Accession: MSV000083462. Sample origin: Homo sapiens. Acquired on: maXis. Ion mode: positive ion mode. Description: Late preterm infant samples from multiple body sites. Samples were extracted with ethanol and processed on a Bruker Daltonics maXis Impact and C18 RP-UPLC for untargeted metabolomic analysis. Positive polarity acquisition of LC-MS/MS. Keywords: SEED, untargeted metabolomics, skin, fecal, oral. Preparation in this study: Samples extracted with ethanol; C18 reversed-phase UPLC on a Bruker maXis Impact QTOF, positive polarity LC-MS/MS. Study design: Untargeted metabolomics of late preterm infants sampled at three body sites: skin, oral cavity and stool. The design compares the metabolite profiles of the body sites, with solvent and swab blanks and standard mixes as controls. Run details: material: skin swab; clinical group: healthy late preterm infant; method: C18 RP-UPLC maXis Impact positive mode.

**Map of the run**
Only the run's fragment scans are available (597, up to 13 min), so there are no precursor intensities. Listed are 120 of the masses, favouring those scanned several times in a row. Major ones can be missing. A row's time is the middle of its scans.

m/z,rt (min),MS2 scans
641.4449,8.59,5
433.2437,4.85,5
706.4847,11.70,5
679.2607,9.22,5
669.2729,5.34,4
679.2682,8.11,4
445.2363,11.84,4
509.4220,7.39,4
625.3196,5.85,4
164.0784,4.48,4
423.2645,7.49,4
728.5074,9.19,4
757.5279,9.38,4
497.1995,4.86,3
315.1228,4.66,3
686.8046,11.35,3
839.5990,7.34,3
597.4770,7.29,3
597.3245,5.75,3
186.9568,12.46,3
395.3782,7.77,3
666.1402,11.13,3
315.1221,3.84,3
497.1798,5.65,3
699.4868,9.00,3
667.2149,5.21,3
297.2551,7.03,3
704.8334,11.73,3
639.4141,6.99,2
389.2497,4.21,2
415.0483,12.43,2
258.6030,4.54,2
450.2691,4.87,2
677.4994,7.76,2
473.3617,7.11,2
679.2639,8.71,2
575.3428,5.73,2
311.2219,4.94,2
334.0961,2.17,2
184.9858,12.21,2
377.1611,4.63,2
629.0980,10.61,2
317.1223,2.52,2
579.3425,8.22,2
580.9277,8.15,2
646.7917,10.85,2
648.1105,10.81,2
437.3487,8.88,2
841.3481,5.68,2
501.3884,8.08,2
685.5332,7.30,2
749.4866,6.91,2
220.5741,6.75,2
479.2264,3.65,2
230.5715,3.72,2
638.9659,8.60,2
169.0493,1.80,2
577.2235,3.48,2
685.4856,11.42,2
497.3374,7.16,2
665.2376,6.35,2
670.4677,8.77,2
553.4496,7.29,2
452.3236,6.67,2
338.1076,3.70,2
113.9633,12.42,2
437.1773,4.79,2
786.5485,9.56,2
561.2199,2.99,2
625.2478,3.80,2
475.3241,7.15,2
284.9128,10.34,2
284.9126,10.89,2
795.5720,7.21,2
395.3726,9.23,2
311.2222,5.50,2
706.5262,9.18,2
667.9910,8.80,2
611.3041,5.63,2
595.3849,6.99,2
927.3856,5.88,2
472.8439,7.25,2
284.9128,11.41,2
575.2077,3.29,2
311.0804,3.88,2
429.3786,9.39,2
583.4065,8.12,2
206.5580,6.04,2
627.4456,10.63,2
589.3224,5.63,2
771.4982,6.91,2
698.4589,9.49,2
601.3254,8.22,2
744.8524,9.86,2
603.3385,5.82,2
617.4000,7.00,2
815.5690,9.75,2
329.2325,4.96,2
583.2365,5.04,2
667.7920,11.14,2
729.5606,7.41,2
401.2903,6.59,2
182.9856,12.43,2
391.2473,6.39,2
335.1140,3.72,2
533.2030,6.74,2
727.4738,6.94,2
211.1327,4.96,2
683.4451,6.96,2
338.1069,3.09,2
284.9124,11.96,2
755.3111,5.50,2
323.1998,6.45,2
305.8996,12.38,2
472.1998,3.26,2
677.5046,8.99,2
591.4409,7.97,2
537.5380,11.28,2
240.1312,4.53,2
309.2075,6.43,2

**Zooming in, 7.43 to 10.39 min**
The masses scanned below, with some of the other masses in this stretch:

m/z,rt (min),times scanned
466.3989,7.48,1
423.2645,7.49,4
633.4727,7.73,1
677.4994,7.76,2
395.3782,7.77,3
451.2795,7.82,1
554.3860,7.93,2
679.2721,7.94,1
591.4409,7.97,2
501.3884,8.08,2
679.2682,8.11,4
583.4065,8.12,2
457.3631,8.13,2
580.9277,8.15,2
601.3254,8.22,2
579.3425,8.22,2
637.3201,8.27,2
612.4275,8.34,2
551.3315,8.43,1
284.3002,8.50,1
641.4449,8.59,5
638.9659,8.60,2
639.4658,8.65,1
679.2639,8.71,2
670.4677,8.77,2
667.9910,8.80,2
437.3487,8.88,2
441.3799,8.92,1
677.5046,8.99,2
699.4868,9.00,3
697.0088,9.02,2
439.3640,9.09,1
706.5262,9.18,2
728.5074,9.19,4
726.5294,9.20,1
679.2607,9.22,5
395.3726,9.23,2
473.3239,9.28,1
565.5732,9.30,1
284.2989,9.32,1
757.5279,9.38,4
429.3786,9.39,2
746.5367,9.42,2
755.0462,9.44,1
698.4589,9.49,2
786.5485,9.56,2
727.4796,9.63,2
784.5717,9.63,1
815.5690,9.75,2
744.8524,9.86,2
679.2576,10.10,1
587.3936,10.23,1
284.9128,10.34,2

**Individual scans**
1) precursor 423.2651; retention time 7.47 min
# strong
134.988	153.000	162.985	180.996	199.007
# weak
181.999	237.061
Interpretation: Tentative formulas, best first: C23H39N2O3S+ 0.09.

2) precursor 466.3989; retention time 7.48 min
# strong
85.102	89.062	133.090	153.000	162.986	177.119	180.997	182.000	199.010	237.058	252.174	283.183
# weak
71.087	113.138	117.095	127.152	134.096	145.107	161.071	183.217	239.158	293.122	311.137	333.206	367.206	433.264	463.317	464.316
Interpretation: Low-mass fragments fit 85.102 C6H13+, 71.087 C5H11+.

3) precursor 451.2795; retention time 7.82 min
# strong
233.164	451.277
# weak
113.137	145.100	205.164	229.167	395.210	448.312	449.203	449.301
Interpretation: Tentative composition C27H40NaO4+. This ion alone may not settle the call.

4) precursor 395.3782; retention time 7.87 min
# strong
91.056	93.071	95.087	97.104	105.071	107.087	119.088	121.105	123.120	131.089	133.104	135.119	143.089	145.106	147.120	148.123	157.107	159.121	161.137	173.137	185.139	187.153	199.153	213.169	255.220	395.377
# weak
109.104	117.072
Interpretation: Low-mass fragments fit 107.087 C8H11+, 95.087 C7H11+, 93.071 C7H9+.

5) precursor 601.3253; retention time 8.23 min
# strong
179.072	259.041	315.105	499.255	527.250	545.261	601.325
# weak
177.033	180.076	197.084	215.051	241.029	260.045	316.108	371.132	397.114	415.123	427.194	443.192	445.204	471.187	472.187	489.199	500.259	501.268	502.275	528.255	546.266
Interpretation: Tentative formulas, best first: C30H49O12+ 0.24. Precursor loses C4H8 to 545.261.

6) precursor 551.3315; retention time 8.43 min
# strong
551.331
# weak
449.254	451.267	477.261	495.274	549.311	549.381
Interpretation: C33H44FN2O4+; most likely C33H43FN2O4 as [M+H]+. No structure assigned. A better scan would help confirm this.
Chance of each structure for C33H43FN2O4 [M+H]+: Cc1nc2c(cc(C3CCC(C)(C)CC3)n2C)c(-c2cc(F)c3c(c2C)CCCO3)c1C(OC(C)(C)C)C(=O)O 27%; something else 73%
Peaks: 551.331: precursor; 477.261: C29H34FN2O3+ (loss of C4H10O); 449.254: C29H34FO3+ (loss of C4H10N2O)

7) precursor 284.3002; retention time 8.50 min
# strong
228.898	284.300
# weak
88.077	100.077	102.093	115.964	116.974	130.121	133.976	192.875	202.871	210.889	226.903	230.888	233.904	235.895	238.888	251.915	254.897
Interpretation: Reads as inorganic or metal-containing ion. A better scan would help confirm this.

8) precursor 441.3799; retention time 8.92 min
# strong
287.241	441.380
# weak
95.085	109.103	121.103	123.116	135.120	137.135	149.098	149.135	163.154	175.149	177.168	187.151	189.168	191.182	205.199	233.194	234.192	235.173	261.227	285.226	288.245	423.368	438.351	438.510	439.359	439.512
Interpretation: Precursor loses H2O to 423.368. Low-mass fragments fit 121.103 C9H13+, 109.103 C8H13+.

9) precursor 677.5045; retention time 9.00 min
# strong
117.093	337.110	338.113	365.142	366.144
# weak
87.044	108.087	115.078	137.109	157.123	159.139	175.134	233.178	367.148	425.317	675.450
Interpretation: Tentative composition C37H70N2NaO7+. A better scan would help confirm this.

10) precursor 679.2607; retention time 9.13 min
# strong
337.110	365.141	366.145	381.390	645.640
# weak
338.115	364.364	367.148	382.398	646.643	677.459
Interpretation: Tentative formulas, best first: C33H43O15+ 0.38.

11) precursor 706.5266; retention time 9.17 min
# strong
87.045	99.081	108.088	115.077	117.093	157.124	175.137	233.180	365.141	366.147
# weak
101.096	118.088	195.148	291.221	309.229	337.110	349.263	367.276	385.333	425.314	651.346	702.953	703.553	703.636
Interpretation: Tentative composition C41H73NO6P+. This ion alone may not settle the call.
Peaks: 157.124: C9H17O2+; 118.088: C5H12NO2+; 117.093: C6H13O2+; 115.077: C6H11O2+; 101.096: C6H13O+; 99.081: C6H11O+; 87.045: C4H7O2+

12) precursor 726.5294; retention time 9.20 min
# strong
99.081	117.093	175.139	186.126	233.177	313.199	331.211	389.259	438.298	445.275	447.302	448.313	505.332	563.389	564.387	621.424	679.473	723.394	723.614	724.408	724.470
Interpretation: Tentative composition C41H75NO7P+. The selected precursor is its M+2 isotope peak.

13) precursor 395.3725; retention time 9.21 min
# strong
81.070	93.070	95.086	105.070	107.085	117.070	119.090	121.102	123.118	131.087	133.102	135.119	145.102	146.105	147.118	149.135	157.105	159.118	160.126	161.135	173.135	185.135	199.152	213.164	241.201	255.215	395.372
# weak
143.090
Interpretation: Tentative composition C29H47+. A better scan would help confirm this.
Chance of each structure: Ikshusterol, CCC(CCC(C)C1CCC2C3C(O)C=C4CC(O)CCC4(C)C3CCC12C)C(C)C as [M+H-2H2O]+ 13%; Stigmast-4-ene-3,6-diol, CCC(CCC(C)C1CCC2C3CC(O)C4=CC(O)CCC4(C)C3CCC12C)C(C)C as [M+H-2H2O]+ 3%; CCC(CCC(C)C1CCC2C3C=CC4=CC=CCC4(C)C3CCC12C)C(C)C as [M+H]+ 3%; something else 81%
Peaks: 395.372: precursor; 213.164: C16H21+ (loss of C13H26); 159.118: C12H15+; 147.118: C11H15+; 145.102: C11H13+; 133.102: C10H13+; 131.087: C10H11+; 123.118: C9H15+; 121.102: C9H13+; 117.070: C9H9+; 107.085: C8H11+; 105.070: C8H9+; 95.086: C7H11+; 93.070: C7H9+; 81.070: C6H9+

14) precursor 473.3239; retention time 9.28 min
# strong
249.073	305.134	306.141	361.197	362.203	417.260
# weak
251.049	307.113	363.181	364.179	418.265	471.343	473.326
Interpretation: Tentative composition C29H46O3P+. A better scan would help confirm this.
Chance of each structure for C29H45O3P [M+H]+: CC(C)(C)c1ccc(OP(C)(=O)Oc2ccc(C(C)(C)C)cc2C(C)(C)C)c(C(C)(C)C)c1 13%; bis(2,4-ditert-butylphenyl) methyl phosphite, COP(Oc1ccc(C(C)(C)C)cc1C(C)(C)C)Oc1ccc(C(C)(C)C)cc1C(C)(C)C 7%; Cc1cc(C(C)(C)C)c(OP(O)Oc2ccc(C(C)(C)C)cc2C(C)(C)C)c(C(C)(C)C)c1 6%; something else 74%
Peaks: 417.260: C25H38O3P+ (loss of C4H8); 361.197: C21H30O3P+ (loss of C8H16); 305.134: C17H22O3P+ (loss of C12H24)

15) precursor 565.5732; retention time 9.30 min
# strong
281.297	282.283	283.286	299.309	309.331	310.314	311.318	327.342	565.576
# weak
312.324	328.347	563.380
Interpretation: Composition C36H73N2O2+; not identified further. A better scan would help confirm this.

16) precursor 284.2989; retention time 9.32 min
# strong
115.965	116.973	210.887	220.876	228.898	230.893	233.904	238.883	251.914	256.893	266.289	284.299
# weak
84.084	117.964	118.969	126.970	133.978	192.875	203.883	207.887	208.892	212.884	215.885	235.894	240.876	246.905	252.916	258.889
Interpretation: Reads as inorganic or metal-containing ion.

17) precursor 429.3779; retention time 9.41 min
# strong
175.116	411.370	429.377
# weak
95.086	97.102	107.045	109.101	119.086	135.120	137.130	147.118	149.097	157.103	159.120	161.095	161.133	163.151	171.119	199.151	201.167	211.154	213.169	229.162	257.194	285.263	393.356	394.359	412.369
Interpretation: Composition C29H49O2+; not identified further. A better scan would help confirm this.

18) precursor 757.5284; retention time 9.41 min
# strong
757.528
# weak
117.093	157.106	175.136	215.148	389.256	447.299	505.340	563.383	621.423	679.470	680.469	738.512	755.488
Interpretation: Tentative composition C42H75N2NaO6P+. This ion alone may not settle the call.

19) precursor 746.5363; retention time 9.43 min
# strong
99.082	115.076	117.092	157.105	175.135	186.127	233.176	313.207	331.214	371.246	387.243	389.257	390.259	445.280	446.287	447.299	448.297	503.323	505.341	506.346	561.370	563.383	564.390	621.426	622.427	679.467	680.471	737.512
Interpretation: Tentative formulas, best first: C40H76NO11+ 0.09.

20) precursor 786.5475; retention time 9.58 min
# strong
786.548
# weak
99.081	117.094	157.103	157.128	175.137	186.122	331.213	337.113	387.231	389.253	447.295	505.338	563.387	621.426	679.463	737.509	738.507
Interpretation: Tentative composition C44H78NNaO7P+. This ion alone may not settle the call.

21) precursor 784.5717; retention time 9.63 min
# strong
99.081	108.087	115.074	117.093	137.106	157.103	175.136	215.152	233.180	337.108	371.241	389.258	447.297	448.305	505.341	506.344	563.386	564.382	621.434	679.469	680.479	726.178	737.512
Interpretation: Tentative composition C44H83NO6PS+. A better scan would help confirm this.
Peaks: 680.479: C39H71NO4PS+ (loss of C5H12O2); 447.297: C27H43O3S+; 157.103: C9H17S+; 115.074: C6H11O2+; 99.081: C6H11O+

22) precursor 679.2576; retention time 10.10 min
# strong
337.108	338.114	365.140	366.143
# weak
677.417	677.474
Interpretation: Tentative formulas, best first: C33H43O15+ 0.19; C40H39O10+ 0.11.

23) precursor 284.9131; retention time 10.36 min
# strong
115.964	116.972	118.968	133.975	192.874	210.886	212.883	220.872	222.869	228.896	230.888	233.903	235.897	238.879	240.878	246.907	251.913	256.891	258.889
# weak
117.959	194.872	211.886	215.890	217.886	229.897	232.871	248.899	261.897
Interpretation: Reads as inorganic or metal-containing ion.

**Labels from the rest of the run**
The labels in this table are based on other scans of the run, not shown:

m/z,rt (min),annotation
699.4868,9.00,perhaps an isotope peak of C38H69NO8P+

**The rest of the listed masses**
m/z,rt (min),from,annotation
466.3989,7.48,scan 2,unassigned
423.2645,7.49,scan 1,unassigned
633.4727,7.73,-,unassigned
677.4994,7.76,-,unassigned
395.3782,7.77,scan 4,unassigned
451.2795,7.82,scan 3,tentatively C27H40NaO4+
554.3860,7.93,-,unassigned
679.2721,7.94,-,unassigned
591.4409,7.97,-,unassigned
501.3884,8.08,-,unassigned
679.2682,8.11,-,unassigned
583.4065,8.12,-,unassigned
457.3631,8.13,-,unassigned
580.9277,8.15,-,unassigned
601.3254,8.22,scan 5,unassigned
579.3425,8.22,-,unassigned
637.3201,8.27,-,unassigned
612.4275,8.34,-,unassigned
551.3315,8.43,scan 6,probably C33H43FN2O4 [M+H]+
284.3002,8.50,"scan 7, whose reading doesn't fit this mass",unassigned
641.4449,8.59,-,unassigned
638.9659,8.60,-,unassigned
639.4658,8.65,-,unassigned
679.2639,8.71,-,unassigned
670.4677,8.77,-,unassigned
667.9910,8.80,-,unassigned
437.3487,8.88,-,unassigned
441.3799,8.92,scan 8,unassigned
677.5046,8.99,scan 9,tentatively C37H70N2NaO7+
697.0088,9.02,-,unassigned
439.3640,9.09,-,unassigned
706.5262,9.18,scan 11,tentatively C41H73NO6P+
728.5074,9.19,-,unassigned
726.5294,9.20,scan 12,perhaps an isotope peak of C41H75NO7P+
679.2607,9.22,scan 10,unassigned
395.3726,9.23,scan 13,tentatively C29H47+
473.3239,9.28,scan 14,tentatively C29H46O3P+
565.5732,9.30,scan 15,probably C36H73N2O2+
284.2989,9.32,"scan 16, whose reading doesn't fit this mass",unassigned
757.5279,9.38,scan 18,tentatively C42H75N2NaO6P+
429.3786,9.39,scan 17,probably C29H49O2+
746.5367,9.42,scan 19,unassigned
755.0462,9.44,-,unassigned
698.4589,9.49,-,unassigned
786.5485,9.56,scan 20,tentatively C44H78NNaO7P+
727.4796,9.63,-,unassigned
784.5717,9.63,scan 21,tentatively C44H83NO6PS+
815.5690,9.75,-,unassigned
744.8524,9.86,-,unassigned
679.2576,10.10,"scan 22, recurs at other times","unassigned (perhaps background, or a peak's tail)"
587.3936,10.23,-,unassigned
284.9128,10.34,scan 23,probably an inorganic or metal-containing ion